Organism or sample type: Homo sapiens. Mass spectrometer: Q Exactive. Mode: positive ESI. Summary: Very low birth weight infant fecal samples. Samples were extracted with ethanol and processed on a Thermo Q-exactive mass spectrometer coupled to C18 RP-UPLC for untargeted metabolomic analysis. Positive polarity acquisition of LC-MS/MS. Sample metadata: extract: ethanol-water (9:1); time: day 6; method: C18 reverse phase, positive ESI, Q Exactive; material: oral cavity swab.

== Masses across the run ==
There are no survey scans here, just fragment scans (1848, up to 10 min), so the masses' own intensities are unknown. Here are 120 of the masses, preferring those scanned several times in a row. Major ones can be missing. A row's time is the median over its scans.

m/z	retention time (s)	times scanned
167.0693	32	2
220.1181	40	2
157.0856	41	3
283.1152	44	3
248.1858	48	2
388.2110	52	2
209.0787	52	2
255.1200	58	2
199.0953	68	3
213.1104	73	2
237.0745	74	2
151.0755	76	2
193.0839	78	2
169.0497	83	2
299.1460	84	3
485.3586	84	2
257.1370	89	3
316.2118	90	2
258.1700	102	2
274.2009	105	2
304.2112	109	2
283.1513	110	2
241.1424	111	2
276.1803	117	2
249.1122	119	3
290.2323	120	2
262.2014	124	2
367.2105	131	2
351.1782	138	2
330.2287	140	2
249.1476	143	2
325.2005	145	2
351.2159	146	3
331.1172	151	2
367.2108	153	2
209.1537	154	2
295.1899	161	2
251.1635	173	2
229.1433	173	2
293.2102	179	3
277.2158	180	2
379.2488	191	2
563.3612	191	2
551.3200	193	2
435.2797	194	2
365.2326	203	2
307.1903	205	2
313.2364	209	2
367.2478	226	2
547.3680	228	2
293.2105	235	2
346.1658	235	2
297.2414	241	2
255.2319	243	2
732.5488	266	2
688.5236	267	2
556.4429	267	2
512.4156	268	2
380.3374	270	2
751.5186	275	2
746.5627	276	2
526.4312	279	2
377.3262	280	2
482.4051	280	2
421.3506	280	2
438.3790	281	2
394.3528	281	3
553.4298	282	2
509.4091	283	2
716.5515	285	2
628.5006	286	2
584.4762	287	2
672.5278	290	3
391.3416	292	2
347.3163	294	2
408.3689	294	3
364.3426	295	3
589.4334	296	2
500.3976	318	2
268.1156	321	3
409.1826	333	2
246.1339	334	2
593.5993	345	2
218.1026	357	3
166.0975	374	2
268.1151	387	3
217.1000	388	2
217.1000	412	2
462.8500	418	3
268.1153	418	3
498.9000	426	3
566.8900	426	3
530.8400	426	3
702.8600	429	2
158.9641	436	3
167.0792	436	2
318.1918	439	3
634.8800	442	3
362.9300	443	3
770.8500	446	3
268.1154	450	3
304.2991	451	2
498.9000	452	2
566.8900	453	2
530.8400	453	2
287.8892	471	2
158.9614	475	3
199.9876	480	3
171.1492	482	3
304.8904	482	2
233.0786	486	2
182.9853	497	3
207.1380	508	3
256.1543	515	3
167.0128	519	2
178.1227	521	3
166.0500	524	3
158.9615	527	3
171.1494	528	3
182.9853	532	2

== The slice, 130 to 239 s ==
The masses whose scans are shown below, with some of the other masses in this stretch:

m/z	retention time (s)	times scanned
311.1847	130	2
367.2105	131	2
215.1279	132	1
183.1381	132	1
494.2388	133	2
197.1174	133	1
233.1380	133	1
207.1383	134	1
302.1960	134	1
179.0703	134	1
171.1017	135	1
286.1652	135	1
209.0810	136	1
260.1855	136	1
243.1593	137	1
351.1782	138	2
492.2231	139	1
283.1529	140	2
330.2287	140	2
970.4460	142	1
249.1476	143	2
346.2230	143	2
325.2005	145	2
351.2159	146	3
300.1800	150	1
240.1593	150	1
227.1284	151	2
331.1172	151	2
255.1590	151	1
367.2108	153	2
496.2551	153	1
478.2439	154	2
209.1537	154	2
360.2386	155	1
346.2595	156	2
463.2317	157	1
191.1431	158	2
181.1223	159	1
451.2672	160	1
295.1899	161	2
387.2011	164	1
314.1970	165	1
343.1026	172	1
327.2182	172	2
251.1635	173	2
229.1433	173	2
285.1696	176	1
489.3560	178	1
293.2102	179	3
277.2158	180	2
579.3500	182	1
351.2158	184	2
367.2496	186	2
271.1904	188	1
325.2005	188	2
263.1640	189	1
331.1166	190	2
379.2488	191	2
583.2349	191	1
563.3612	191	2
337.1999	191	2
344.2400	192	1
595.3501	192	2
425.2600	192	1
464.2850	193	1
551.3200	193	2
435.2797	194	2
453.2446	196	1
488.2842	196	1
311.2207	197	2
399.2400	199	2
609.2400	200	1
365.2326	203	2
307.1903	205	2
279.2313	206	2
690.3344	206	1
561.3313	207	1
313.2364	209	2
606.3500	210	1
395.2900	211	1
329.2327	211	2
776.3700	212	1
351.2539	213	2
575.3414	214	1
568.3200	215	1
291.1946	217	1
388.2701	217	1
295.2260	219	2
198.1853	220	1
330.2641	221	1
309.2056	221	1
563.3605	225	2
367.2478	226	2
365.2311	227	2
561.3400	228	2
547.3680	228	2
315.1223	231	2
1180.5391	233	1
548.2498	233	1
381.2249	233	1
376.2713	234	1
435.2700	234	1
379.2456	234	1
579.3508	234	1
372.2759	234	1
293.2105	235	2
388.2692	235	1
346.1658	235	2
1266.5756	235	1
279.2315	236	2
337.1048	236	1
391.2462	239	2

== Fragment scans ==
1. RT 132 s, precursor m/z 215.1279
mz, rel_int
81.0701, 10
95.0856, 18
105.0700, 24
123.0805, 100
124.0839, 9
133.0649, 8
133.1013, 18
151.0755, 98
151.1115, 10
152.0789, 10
Composition C11H19O4+; not identified further. Estimated probability 1.00.
Peak formulas, by exact mass: 151.1115: C10H15O+ (loss of CH2O2 + H2O); 151.0755: C9H11O2+; 133.1013: C10H13+; 133.0649: C9H9O+; 105.0700: C8H9+; 95.0856: C7H11+ (loss of C4H8O4); 81.0701: C6H9+ (loss of C5H10O4)

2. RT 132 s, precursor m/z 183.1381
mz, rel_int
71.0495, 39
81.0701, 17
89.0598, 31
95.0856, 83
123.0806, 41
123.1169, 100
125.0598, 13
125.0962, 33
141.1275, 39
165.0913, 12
C11H19O2+; most likely C11H18O2 as [M+H]+. No structure assigned. Estimated probability 0.81.
Peak formulas, by exact mass: 141.1275: C9H17O+ (loss of C2H2O); 125.0962: C8H13O+ (loss of C3H6O); 125.0598: C7H9O2+ (loss of C4H10); 123.1169: C9H15+ (loss of C2H4O2); 95.0856: C7H11+ (loss of C4H8O2); 81.0701: C6H9+ (loss of C5H10O2); 71.0495: C4H7O+ (loss of C7H12O)
Possible structures for C11H18O2 [M+H]+ (probability): 0.11 6-(3-hexenyl)tetrahydro-2H-pyran-2-one, CCC=CCCC1CCCC(=O)O1; 0.89 none of these

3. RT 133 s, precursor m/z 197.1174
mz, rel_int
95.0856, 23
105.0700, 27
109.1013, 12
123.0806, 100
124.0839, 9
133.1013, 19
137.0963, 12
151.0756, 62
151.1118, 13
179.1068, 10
Composition C11H17O3+; not identified further. Estimated probability 1.00.
Peak formulas, by exact mass: 179.1068: C11H15O2+ (loss of H2O); 151.1118: C10H15O+ (loss of CH2O2); 151.0756: C9H11O2+ (loss of C2H6O); 137.0963: C9H13O+ (loss of C2H4O2); 133.1013: C10H13+ (loss of CH2O2 + H2O); 109.1013: C8H13+ (loss of C3H4O3); 105.0700: C8H9+ (loss of C3H8O3); 95.0856: C7H11+ (loss of C4H6O3)

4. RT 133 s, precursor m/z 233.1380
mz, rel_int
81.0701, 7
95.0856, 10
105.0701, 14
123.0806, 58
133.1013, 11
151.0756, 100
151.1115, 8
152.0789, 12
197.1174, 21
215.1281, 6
C11H21O5+; most likely C11H20O5 as [M+H]+. No structure assigned. Estimated probability 0.98.
Peak formulas, by exact mass: 215.1281: C11H19O4+ (loss of H2O); 197.1174: C11H17O3+ (loss of 2 H2O); 151.1115: C10H15O+; 151.0756: C9H11O2+; 133.1013: C10H13+; 105.0701: C8H9+; 95.0856: C7H11+ (loss of C4H10O5); 81.0701: C6H9+ (loss of C5H12O5)

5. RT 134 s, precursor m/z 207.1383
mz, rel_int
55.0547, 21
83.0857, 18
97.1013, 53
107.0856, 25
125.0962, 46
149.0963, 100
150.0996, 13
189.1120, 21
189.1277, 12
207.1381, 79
Composition C13H19O2+; not identified further. Estimated probability 1.00.
Peak formulas, by exact mass: 207.1381: C13H19O2+ precursor; 189.1277: C13H17O+ (loss of H2O); 149.0963: C10H13O+ (loss of C3H6O); 125.0962: C8H13O+ (loss of C5H6O); 107.0856: C8H11+ (loss of C5H8O2); 97.1013: C7H13+ (loss of C6H6O2); 83.0857: C6H11+ (loss of C7H8O2); 55.0547: C4H7+ (loss of C9H12O2)

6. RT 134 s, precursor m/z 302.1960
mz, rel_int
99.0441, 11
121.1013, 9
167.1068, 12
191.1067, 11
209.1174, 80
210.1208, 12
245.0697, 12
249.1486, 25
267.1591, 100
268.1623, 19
C15H28NO5+; most likely C15H24O5 as [M+NH4]+. No structure assigned. Estimated probability 0.97.
Peak formulas, by exact mass: 267.1591: C15H23O4+ (loss of H2O + NH3); 249.1486: C15H21O3+ (loss of 2 H2O + NH3); 209.1174: C12H17O3+; 191.1067: C12H15O2+; 167.1068: C10H15O2+ (loss of C5H13NO3); 121.1013: C9H13+ (loss of C6H15NO5); 99.0441: C5H7O2+

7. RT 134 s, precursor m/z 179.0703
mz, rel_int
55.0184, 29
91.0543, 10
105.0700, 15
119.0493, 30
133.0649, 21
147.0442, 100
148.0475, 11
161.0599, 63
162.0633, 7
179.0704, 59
Neutral formula C10H10O3 ([M+H]+); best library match Coniferyl aldehyde, SMILES COc1cc(C=CC=O)ccc1O. Class: Phenols.
Peak formulas, by exact mass: 179.0704: C10H11O3+ precursor; 161.0599: C10H9O2+ (loss of H2O); 147.0442: C9H7O2+ coumaroyl acylium; 133.0649: C9H9O+ (loss of CH2O2); 119.0493: C8H7O+ (loss of C2H4O2); 105.0700: C8H9+ (loss of C2H2O3); 91.0543: C7H7+ benzyl/tropylium; 55.0184: C3H3O+ (loss of C7H8O2)

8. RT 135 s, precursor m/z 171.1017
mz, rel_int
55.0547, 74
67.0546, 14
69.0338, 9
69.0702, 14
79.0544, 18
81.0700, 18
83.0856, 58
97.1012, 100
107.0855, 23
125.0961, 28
Composition C9H15O3+; not identified further. Estimated probability 1.00. Likely class: Lactones.
Peak formulas, by exact mass: 125.0961: C8H13O+ (loss of CH2O2); 107.0855: C8H11+ (loss of CH2O2 + H2O); 97.1012: C7H13+ (loss of C2H2O3); 83.0856: C6H11+ (loss of C3H4O3); 81.0700: C6H9+ (loss of C3H6O3); 79.0544: C6H7+ (loss of C3H8O3); 69.0702: C5H9+ (loss of C4H6O3); 69.0338: C4H5O+ (loss of C5H10O2); 67.0546: C5H7+ (loss of C4H8O3); 55.0547: C4H7+ (loss of C5H8O3)

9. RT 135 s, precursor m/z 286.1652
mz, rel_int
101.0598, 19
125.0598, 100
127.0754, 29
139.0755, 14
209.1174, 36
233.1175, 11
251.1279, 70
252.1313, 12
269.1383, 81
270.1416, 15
C14H24NO5+; most likely C14H20O5 as [M+NH4]+. No structure assigned. Estimated probability 0.98.
Peak formulas, by exact mass: 269.1383: C14H21O5+ (loss of NH3); 251.1279: C14H19O4+ (loss of H2O + NH3); 233.1175: C14H17O3+ (loss of 2 H2O + NH3); 209.1174: C12H17O3+ (loss of C2H7NO2); 139.0755: C8H11O2+ (loss of C6H13NO3); 127.0754: C7H11O2+ (loss of C7H13NO3); 125.0598: C7H9O2+ (loss of C7H15NO3); 101.0598: C5H9O2+ (loss of C9H15NO3)
Possible structures for C14H20O5 [M+NH4]+ (probability): 0.47 CC1(C2CCC(C3(C)CCC(=O)O3)O2)CCC(=O)O1; 0.53 none of these

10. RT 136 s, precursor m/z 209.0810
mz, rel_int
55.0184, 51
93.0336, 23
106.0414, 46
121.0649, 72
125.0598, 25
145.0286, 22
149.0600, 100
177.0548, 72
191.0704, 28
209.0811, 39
Composition C11H13O4+; not identified further. Estimated probability 1.00. Likely class: Phenols.
Peak formulas, by exact mass: 209.0811: C11H13O4+ precursor; 191.0704: C11H11O3+ (loss of H2O); 177.0548: C10H9O3+ (loss of CH4O); 149.0600: C9H9O2+ (loss of C2H4O2); 145.0286: C9H5O2+; 125.0598: C7H9O2+ (loss of C4H4O2); 121.0649: C8H9O+ (loss of C3H4O3); 106.0414: C7H6O+•; 93.0336: C6H5O+ (loss of C5H8O3); 55.0184: C3H3O+ (loss of C8H10O3)

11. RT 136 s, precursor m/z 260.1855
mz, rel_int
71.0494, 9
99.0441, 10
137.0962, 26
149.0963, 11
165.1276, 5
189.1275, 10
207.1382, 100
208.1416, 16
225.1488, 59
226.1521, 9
C13H26NO4+; most likely C13H22O4 as [M+NH4]+. No structure assigned. Estimated probability 0.99.
Peak formulas, by exact mass: 225.1488: C13H21O3+ (loss of H2O + NH3); 207.1382: C13H19O2+ (loss of 2 H2O + NH3); 189.1275: C13H17O+; 165.1276: C11H17O+; 149.0963: C10H13O+; 137.0962: C9H13O+; 99.0441: C5H7O2+ (loss of C8H19NO2); 71.0494: C4H7O+ (loss of C9H19NO3)

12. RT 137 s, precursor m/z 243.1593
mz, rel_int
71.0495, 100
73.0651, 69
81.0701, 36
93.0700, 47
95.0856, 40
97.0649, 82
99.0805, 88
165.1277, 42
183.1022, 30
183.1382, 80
Comes out with scan 11, and together they fit one molecule, C13H22O4, as [M+NH4]+ there and [M+H]+ here. So this ion is probably C13H23O4+.
Peak formulas, by exact mass: 183.1382: C11H19O2+ (loss of C2H4O2); 183.1022: C10H15O3+ (loss of C3H8O); 165.1277: C11H17O+ (loss of C2H6O3); 99.0805: C6H11O+ (loss of C7H12O3); 97.0649: C6H9O+ (loss of C7H14O3); 95.0856: C7H11+ (loss of C6H12O4); 93.0700: C7H9+ (loss of C6H14O4); 81.0701: C6H9+ (loss of C7H14O4); 73.0651: C4H9O+ (loss of C9H14O3); 71.0495: C4H7O+ (loss of C9H16O3)

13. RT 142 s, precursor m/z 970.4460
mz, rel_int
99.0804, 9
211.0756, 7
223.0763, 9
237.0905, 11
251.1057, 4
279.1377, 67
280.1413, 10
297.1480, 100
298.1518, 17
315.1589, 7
C50H68NO18+; most likely C25H32O9 as [2M+NH4]+. No structure assigned. Another ion of the same compound would help confirm this. Estimated probability 0.84.
Peak formulas, by exact mass: 315.1589: C19H23O4+; 297.1480: C19H21O3+; 279.1377: C19H19O2+; 237.0905: C16H13O2+; 223.0763: C15H11O2+; 211.0756: C14H11O2+; 99.0804: C6H11O+

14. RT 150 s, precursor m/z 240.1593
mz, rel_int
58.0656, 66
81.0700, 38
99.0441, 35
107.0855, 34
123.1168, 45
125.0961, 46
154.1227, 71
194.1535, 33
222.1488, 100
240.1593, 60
Composition C13H22NO3+; not identified further. Estimated probability 0.99.
Peak formulas, by exact mass: 240.1593: C13H22NO3+ precursor; 222.1488: C13H20NO2+ (loss of H2O); 194.1535: C12H20NO+ (loss of CH2O2); 154.1227: C9H16NO+ (loss of C4H6O2); 125.0961: C8H13O+ (loss of C5H9NO2); 123.1168: C9H15+ (loss of C4H7NO3); 107.0855: C8H11+ (loss of C5H11NO3); 99.0441: C5H7O2+ (loss of C8H15NO); 81.0700: C6H9+ (loss of C7H13NO3)

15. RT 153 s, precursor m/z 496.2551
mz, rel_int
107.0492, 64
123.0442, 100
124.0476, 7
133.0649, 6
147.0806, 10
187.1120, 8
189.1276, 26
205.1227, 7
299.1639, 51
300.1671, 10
C25H38NO9+; most likely C25H34O9 as [M+NH4]+. No structure assigned. Estimated probability 0.89.
Peak formulas, by exact mass: 299.1639: C19H23O3+ (loss of C6H15NO6); 205.1227: C13H17O2+; 189.1276: C13H17O+; 187.1120: C13H15O+; 147.0806: C10H11O+; 133.0649: C9H9O+; 123.0442: C7H7O2+; 107.0492: C7H7O+

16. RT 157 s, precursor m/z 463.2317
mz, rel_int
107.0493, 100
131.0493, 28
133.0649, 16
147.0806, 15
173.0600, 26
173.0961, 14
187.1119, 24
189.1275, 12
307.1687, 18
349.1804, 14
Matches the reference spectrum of 2-[1,7-bis(4-hydroxyphenyl)heptan-3-yloxy]-6-(hydroxymethyl)oxane-3,4,5-triol. Formula C25H34O8, ion [M+H]+, structure OCC1OC(OC(CCCCc2ccc(O)cc2)CCc2ccc(O)cc2)C(O)C(O)C1O. No standard was run, so an isomer is possible. (Diarylheptanoids).
Peak formulas, by exact mass: 349.1804: C23H25O3+; 189.1275: C13H17O+; 187.1119: C13H15O+; 173.0961: C12H13O+; 173.0600: C11H9O2+; 147.0806: C10H11O+; 133.0649: C9H9O+; 131.0493: C9H7O+; 107.0493: C7H7O+

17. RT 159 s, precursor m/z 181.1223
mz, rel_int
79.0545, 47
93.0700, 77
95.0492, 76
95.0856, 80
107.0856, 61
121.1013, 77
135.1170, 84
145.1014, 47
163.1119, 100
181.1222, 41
Tentative: Dihydroactinidiolide (C11H16O2, [M+H]+), CC1(C)CCCC2(C)OC(=O)C=C12, or a close isomer. Belongs to Organoheterocyclic compounds > Benzofurans.
Peak formulas, by exact mass: 181.1222: C11H17O2+ precursor; 163.1119: C11H15O+ (loss of H2O); 145.1014: C11H13+ (loss of 2 H2O); 135.1170: C10H15+ (loss of CH2O2); 121.1013: C9H13+ (loss of C2H4O2); 107.0856: C8H11+ (loss of C3H6O2); 95.0856: C7H11+ (loss of C4H6O2); 95.0492: C6H7O+ (loss of C5H10O); 93.0700: C7H9+ (loss of C4H8O2); 79.0545: C6H7+ (loss of C5H10O2)

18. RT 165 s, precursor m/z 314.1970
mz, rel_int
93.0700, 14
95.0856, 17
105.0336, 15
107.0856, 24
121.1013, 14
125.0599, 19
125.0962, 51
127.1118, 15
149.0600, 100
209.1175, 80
Composition C16H28NO5+; not identified further. Another ion of the same compound would help confirm this. Estimated probability 0.91.
Peak formulas, by exact mass: 209.1175: C12H17O3+ (loss of C4H11NO2); 149.0600: C9H9O2+; 127.1118: C8H15O+ (loss of C8H13NO4); 125.0962: C8H13O+ (loss of C8H15NO4); 125.0599: C7H9O2+ (loss of C9H19NO3); 121.1013: C9H13+ (loss of C7H15NO5); 107.0856: C8H11+; 105.0336: C7H5O+; 95.0856: C7H11+; 93.0700: C7H9+

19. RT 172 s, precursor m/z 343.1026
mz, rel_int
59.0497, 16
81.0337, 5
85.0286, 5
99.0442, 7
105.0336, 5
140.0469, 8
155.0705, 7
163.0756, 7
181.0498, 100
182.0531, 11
C15H19O9+; most likely C15H18O9 as [M+H]+. No structure assigned. Estimated probability 0.84.
Peak formulas, by exact mass: 181.0498: C9H9O4+ (loss of C6H10O5); 163.0756: C10H11O2+ (loss of C5H8O7); 155.0705: C8H11O3+ (loss of C7H8O6); 105.0336: C7H5O+; 99.0442: C5H7O2+; 85.0286: C4H5O2+; 81.0337: C5H5O+; 59.0497: C3H7O+

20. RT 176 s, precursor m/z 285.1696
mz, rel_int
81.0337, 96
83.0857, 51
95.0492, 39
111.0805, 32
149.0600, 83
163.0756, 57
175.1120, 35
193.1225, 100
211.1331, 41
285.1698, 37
Composition C15H25O5+; not identified further. Estimated probability 1.00.
Peak formulas, by exact mass: 285.1698: C15H25O5+ precursor; 211.1331: C12H19O3+ (loss of C3H6O2); 193.1225: C12H17O2+ (loss of C3H8O3); 175.1120: C12H15O+; 149.0600: C9H9O2+; 111.0805: C7H11O+ (loss of C8H14O4); 95.0492: C6H7O+ (loss of C9H18O4); 83.0857: C6H11+; 81.0337: C5H5O+

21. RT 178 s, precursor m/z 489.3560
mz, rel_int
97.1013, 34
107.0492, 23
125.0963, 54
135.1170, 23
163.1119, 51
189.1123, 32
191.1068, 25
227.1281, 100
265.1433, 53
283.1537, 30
Composition C30H49O5+; not identified further. Estimated probability 0.94.
Peak formulas, by exact mass: 283.1537: C15H23O5+; 265.1433: C15H21O4+; 227.1281: C12H19O4+; 191.1068: C12H15O2+; 189.1123: C9H17O4+; 163.1119: C11H15O+; 135.1170: C10H15+; 125.0963: C8H13O+; 107.0492: C7H7O+; 97.1013: C7H13+

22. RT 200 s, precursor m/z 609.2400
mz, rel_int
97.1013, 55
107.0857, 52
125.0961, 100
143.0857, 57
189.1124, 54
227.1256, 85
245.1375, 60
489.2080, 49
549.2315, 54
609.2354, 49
Level 4: C33H34F2N2O7 | [M+H]+.
Peak formulas, by exact mass: 609.2354: C33H35F2N2O7+ precursor; 549.2315: C32H34FO7+ (loss of CHFN2); 245.1375: C12H21O5+; 227.1256: C13H17F2O+; 189.1124: C9H17O4+; 143.0857: C11H11+; 125.0961: C8H13O+; 107.0857: C8H11+; 97.1013: C7H13+

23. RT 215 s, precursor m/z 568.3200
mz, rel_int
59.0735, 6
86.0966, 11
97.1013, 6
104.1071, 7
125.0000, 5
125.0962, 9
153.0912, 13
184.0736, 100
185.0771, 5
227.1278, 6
By mass alone: 104.1071 C5H14NO+, 97.1013 C7H13+, 86.0966 C5H12N+.

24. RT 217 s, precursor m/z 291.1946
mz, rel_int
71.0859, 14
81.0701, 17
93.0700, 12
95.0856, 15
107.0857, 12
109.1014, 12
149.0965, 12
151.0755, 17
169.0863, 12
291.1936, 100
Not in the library, but it fragments like FA 18:3;O offset by -4.0313 = -H4. (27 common, 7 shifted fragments) Formula C18H26O3, [M+H]+. Treat the relationship as a lead only.
Peak formulas, by exact mass: 291.1936: C18H27O3+ precursor; 149.0965: C10H13O+ (loss of C8H14O2); 109.1014: C8H13+ (loss of C10H14O3); 107.0857: C8H11+ (loss of C10H16O3); 95.0856: C7H11+ (loss of C11H16O3); 93.0700: C7H9+ (loss of C11H18O3); 81.0701: C6H9+; 71.0859: C5H11+

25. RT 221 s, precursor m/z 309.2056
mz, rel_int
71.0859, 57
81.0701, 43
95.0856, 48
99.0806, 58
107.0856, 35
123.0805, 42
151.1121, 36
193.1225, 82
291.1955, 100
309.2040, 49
A weak lead: FA 18:4;O2, C18H28O4, [M+H]+. Estimated probability 0.67.
Peak formulas, by exact mass: 309.2040: C18H29O4+ precursor; 291.1955: C18H27O3+ (loss of H2O); 193.1225: C12H17O2+ (loss of C6H12O2); 151.1121: C10H15O+ (loss of C8H14O3); 107.0856: C8H11+; 99.0806: C6H11O+; 95.0856: C7H11+; 81.0701: C6H9+; 71.0859: C5H11+

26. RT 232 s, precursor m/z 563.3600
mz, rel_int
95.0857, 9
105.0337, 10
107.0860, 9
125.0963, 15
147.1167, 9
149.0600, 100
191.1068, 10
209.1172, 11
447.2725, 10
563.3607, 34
Tentative composition C32H51O8+. Another ion of the same compound would help confirm this. Estimated probability 0.54.
Peak formulas, by exact mass: 563.3607: C32H51O8+ precursor; 447.2725: C26H39O6+ (loss of C6H12O2); 209.1172: C12H17O3+; 191.1068: C12H15O2+; 149.0600: C9H9O2+; 147.1167: C11H15+; 125.0963: C8H13O+; 107.0860: C8H11+; 105.0337: C7H5O+; 95.0857: C7H11+

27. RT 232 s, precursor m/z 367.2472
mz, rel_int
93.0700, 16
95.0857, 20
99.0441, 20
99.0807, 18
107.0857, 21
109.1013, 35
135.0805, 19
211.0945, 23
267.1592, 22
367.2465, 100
Tentative composition C21H35O5+. Estimated probability 0.63.
Peak formulas, by exact mass: 367.2465: C21H35O5+ precursor; 267.1592: C15H23O4+ (loss of C6H12O); 135.0805: C9H11O+; 109.1013: C8H13+; 107.0857: C8H11+; 99.0807: C6H11O+; 99.0441: C5H7O2+; 95.0857: C7H11+; 93.0700: C7H9+

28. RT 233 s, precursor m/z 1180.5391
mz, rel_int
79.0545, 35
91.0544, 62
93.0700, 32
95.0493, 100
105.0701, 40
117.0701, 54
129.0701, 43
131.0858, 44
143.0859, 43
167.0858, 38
By mass alone: 143.0859 C11H11+, 131.0858 C10H11+, 129.0701 C10H9+, 117.0701 C9H9+, 105.0701 C8H9+, 95.0493 C6H7O+, 93.0700 C7H9+, 91.0544 C7H7+, 79.0545 C6H7+. Commonly read as 91.0544 (benzyl or tropylium), though other structures fit.

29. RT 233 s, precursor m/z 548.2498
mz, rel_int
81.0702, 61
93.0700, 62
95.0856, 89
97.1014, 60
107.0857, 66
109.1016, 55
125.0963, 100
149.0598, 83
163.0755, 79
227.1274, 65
Tentative composition C28H38NO10+. Estimated probability 0.57.
Peak formulas, by exact mass: 227.1274: C12H19O4+; 163.0755: C10H11O2+; 149.0598: C9H9O2+; 125.0963: C8H13O+; 109.1016: C8H13+; 107.0857: C8H11+; 97.1014: C7H13+; 95.0856: C7H11+; 93.0700: C7H9+; 81.0702: C6H9+

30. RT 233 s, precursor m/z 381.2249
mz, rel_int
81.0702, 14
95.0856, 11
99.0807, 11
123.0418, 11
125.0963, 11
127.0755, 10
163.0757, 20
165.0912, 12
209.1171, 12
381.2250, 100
Tentative composition C19H34NaO6+. Another ion of the same compound would help confirm this. Estimated probability 0.86.
Peak formulas, by exact mass: 381.2250: C19H34NaO6+ precursor; 209.1171: C12H17O3+; 165.0912: C10H13O2+; 163.0757: C10H11O2+; 127.0755: C7H11O2+; 125.0963: C8H13O+; 123.0418: C5H8NaO2+; 99.0807: C6H11O+; 95.0856: C7H11+; 81.0702: C6H9+

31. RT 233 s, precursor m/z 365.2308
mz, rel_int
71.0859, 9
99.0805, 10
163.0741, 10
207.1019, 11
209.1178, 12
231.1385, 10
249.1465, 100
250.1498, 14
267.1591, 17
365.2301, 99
By mass alone: 71.0859 C5H11+.

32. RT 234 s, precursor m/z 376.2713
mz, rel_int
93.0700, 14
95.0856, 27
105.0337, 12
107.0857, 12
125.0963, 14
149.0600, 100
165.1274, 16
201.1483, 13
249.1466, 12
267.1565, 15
C19H38NO6+; most likely C19H34O6 as [M+NH4]+. No structure assigned. Estimated probability 0.80.
Peak formulas, by exact mass: 201.1483: C11H21O3+ (loss of C8H17NO3); 165.1274: C11H17O+; 149.0600: C9H9O2+; 125.0963: C8H13O+; 107.0857: C8H11+; 105.0337: C7H5O+; 95.0856: C7H11+; 93.0700: C7H9+

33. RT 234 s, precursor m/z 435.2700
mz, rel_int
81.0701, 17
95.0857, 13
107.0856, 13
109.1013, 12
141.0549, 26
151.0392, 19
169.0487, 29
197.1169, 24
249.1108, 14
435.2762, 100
By mass alone: 141.0549 C7H9O3+, 109.1013 C8H13+, 107.0856 C8H11+, 95.0857 C7H11+, 81.0701 C6H9+.

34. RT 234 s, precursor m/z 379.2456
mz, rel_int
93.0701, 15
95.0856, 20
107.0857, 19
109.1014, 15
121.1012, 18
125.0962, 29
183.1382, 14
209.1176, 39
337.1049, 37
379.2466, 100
C22H35O5+; most likely C22H34O5 as [M+H]+. No structure assigned. A better scan would help confirm this. Estimated probability 0.73.
Peak formulas, by exact mass: 379.2466: C22H35O5+ precursor; 209.1176: C12H17O3+ (loss of C10H18O2); 183.1382: C11H19O2+ (loss of C11H16O3); 125.0962: C8H13O+; 121.1012: C9H13+; 109.1014: C8H13+; 107.0857: C8H11+; 95.0856: C7H11+; 93.0701: C7H9+

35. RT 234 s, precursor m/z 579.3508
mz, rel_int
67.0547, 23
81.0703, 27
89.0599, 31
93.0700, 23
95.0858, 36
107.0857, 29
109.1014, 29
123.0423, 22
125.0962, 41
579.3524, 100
Tentative composition C30H52NaO9+. Another ion of the same compound would help confirm this. Estimated probability 0.71.
Peak formulas, by exact mass: 579.3524: C30H52NaO9+ precursor; 125.0962: C8H13O+; 123.0423: C5H8NaO2+; 109.1014: C8H13+; 107.0857: C8H11+; 95.0858: C7H11+; 93.0700: C7H9+; 89.0599: C4H9O2+; 81.0703: C6H9+; 67.0547: C5H7+

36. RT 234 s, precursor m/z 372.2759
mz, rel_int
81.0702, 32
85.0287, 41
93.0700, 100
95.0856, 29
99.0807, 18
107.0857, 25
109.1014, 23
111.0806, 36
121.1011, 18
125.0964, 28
Tentative composition C20H38NO5+. Estimated probability 0.87.
Peak formulas, by exact mass: 125.0964: C8H13O+; 121.1011: C9H13+; 111.0806: C7H11O+; 109.1014: C8H13+; 107.0857: C8H11+; 99.0807: C6H11O+; 95.0856: C7H11+; 93.0700: C7H9+; 85.0287: C4H5O2+; 81.0702: C6H9+

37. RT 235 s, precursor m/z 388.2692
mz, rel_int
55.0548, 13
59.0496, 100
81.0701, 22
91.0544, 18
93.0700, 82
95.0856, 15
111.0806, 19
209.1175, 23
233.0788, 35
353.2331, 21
C20H38NO6+; most likely C20H34O6 as [M+NH4]+. No structure assigned. Estimated probability 0.83.
Peak formulas, by exact mass: 353.2331: C20H33O5+ (loss of H2O + NH3); 209.1175: C12H17O3+; 111.0806: C7H11O+; 95.0856: C7H11+; 93.0700: C7H9+; 91.0544: C7H7+; 81.0701: C6H9+; 59.0496: C3H7O+; 55.0548: C4H7+
Possible structures for C20H34O6 [M+NH4]+ (probability): 0.11 C=C1CC(C)C(O)C(C)C(O)C(C)C(=O)OC(C)C(C)C(O)C(C)C1=O; 0.07 CCC1OC(=O)C(C)C(=O)C(C)C(O)C(C)CCC(=O)C(C)C(O)C1C; 0.82 none of these

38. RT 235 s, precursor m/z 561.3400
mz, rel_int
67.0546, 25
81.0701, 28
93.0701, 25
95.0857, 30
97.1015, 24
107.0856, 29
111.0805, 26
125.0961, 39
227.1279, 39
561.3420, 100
C30H50NaO8+; most likely C30H50O8 as [M+Na]+. No structure assigned. A better scan would help confirm this. Estimated probability 0.89.
Peak formulas, by exact mass: 561.3420: C30H50NaO8+ precursor; 227.1279: C12H19O4+; 125.0961: C8H13O+; 111.0805: C7H11O+; 107.0856: C8H11+; 97.1015: C7H13+; 95.0857: C7H11+; 93.0701: C7H9+; 81.0701: C6H9+; 67.0546: C5H7+

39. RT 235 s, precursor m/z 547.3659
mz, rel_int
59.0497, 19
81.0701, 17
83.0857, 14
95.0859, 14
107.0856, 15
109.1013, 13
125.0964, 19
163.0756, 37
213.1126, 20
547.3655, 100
Tentative composition C32H51O7+. Another ion of the same compound would help confirm this. Estimated probability 0.54.
Peak formulas, by exact mass: 547.3655: C32H51O7+ precursor; 213.1126: C11H17O4+; 163.0756: C10H11O2+; 125.0964: C8H13O+; 109.1013: C8H13+; 107.0856: C8H11+; 95.0859: C7H11+; 83.0857: C6H11+; 81.0701: C6H9+; 59.0497: C3H7O+

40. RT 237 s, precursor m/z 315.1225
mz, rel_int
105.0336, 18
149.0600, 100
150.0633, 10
[M+H]+ of C18H18O5, probably Diethylene glycol dibenzoate, O=C(OCCOCCOC(=O)c1ccccc1)c1ccccc1. Estimated probability 0.84.
Peak formulas, by exact mass: 149.0600: C9H9O2+ (loss of C9H10O3); 105.0336: C7H5O+ benzoyl
Possible structures for C18H18O5 [M+H]+ (probability): 0.84 Diethylene glycol dibenzoate, O=C(OCCOCCOC(=O)c1ccccc1)c1ccccc1; 0.16 none of these

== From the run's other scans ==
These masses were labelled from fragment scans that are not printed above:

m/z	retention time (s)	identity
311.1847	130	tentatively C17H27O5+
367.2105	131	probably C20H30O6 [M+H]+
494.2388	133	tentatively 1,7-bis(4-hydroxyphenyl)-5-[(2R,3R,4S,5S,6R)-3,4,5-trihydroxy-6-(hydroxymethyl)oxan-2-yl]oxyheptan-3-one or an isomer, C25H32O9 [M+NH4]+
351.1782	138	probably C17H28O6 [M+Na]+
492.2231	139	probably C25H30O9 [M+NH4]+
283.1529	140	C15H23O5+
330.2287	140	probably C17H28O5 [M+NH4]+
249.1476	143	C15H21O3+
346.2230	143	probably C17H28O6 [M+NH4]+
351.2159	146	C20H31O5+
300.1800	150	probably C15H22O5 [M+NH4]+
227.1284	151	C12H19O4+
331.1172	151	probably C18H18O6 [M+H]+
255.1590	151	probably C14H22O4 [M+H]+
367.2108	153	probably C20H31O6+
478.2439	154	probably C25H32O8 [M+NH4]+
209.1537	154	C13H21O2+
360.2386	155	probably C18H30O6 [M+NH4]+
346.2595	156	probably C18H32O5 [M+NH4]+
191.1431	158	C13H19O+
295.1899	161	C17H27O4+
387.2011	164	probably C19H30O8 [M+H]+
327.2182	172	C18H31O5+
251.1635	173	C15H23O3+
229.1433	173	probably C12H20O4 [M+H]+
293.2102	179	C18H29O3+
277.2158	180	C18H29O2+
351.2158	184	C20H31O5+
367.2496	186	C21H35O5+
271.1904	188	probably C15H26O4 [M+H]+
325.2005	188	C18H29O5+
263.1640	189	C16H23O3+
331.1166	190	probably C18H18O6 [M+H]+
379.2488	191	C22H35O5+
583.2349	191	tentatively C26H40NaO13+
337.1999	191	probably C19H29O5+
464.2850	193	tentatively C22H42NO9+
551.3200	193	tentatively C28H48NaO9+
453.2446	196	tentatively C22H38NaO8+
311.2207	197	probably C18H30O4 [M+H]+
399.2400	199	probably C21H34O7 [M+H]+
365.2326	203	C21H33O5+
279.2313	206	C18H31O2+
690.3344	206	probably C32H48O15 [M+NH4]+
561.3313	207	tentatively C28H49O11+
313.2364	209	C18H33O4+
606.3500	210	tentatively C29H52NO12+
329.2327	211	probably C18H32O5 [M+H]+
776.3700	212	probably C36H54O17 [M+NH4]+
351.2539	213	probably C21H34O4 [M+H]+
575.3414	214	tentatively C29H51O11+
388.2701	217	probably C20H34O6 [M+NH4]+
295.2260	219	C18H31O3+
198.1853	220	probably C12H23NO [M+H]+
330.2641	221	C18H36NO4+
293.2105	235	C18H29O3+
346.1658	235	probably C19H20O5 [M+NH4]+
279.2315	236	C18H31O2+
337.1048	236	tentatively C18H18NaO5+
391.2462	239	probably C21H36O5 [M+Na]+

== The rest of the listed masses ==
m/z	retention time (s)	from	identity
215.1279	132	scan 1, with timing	probably [M+H-H2O]+ of the molecule that gives 233.1380 (C11H20O5)
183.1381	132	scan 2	probably C11H18O2 [M+H]+
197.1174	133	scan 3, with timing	probably [M+H-2H2O]+ of the molecule that gives 233.1380 (C11H20O5)
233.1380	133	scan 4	probably C11H20O5 [M+H]+
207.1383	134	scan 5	C13H19O2+
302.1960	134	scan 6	probably C15H24O5 [M+NH4]+
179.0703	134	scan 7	putatively Coniferyl aldehyde, C10H10O3 [M+H]+
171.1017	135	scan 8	C9H15O3+
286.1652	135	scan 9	probably C14H20O5 [M+NH4]+
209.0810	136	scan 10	C11H13O4+
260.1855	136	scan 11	probably C13H22O4 [M+NH4]+
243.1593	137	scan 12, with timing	probably [M+H]+ of the molecule that gives 260.1855 (C13H22O4)
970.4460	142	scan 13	probably C25H32O9 [2M+NH4]+
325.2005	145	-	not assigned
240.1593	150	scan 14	C13H22NO3+
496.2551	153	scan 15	probably C25H34O9 [M+NH4]+
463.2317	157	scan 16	putatively 2-[1,7-bis(4-hydroxyphenyl)heptan-3-yloxy]-6-(hydroxymethyl)oxane-3,4,5-triol or an isomer, C25H34O8 [M+H]+
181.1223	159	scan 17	tentatively Dihydroactinidiolide or an isomer, C11H16O2 [M+H]+
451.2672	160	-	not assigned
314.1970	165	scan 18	probably C16H28NO5+
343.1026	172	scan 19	probably C15H18O9 [M+H]+
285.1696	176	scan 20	C15H25O5+
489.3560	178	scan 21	C30H49O5+
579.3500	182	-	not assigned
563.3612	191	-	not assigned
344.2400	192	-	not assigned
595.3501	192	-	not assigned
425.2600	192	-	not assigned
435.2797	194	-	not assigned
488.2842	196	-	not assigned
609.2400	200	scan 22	probably C33H34F2N2O7 [M+H]+
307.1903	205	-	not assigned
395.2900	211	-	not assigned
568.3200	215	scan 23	not assigned
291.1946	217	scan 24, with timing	probably [M+H-H2O]+ of the molecule that gives 309.2056 (tentatively FA 18:4;O2)
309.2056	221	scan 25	tentatively FA 18:4;O2, C18H28O4 [M+H]+
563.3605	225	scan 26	tentatively C32H51O8+
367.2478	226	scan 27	tentatively C21H35O5+
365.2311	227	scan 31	not assigned
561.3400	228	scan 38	probably C30H50O8 [M+Na]+
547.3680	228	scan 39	tentatively C32H51O7+
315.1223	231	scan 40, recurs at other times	likely Diethylene glycol dibenzoate, C18H18O5 [M+H]+, usually a lab contaminant (perhaps background, or a peak's tail)
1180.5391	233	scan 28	not assigned
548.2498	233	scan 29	tentatively C28H38NO10+
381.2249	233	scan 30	tentatively C19H34NaO6+
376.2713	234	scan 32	probably C19H34O6 [M+NH4]+
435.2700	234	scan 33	not assigned
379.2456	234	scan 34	probably C22H34O5 [M+H]+
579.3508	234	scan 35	tentatively C30H52NaO9+
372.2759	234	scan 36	tentatively C20H38NO5+
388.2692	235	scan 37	probably C20H34O6 [M+NH4]+
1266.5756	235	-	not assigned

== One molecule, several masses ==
- At 133 s, 3 masses probably come from one molecule, C11H20O5: 233.1380 [M+H]+, 215.1279 [M+H-H2O]+ and 197.1174 [M+H-2H2O]+.
- At 136 s, 2 masses probably come from one molecule, C13H22O4: 260.1855 [M+NH4]+ and 243.1593 [M+H]+.
- At 221 s, 2 masses probably come from one molecule, tentatively FA 18:4;O2 (C18H28O4): 309.2056 [M+H]+ and 291.1946 [M+H-H2O]+.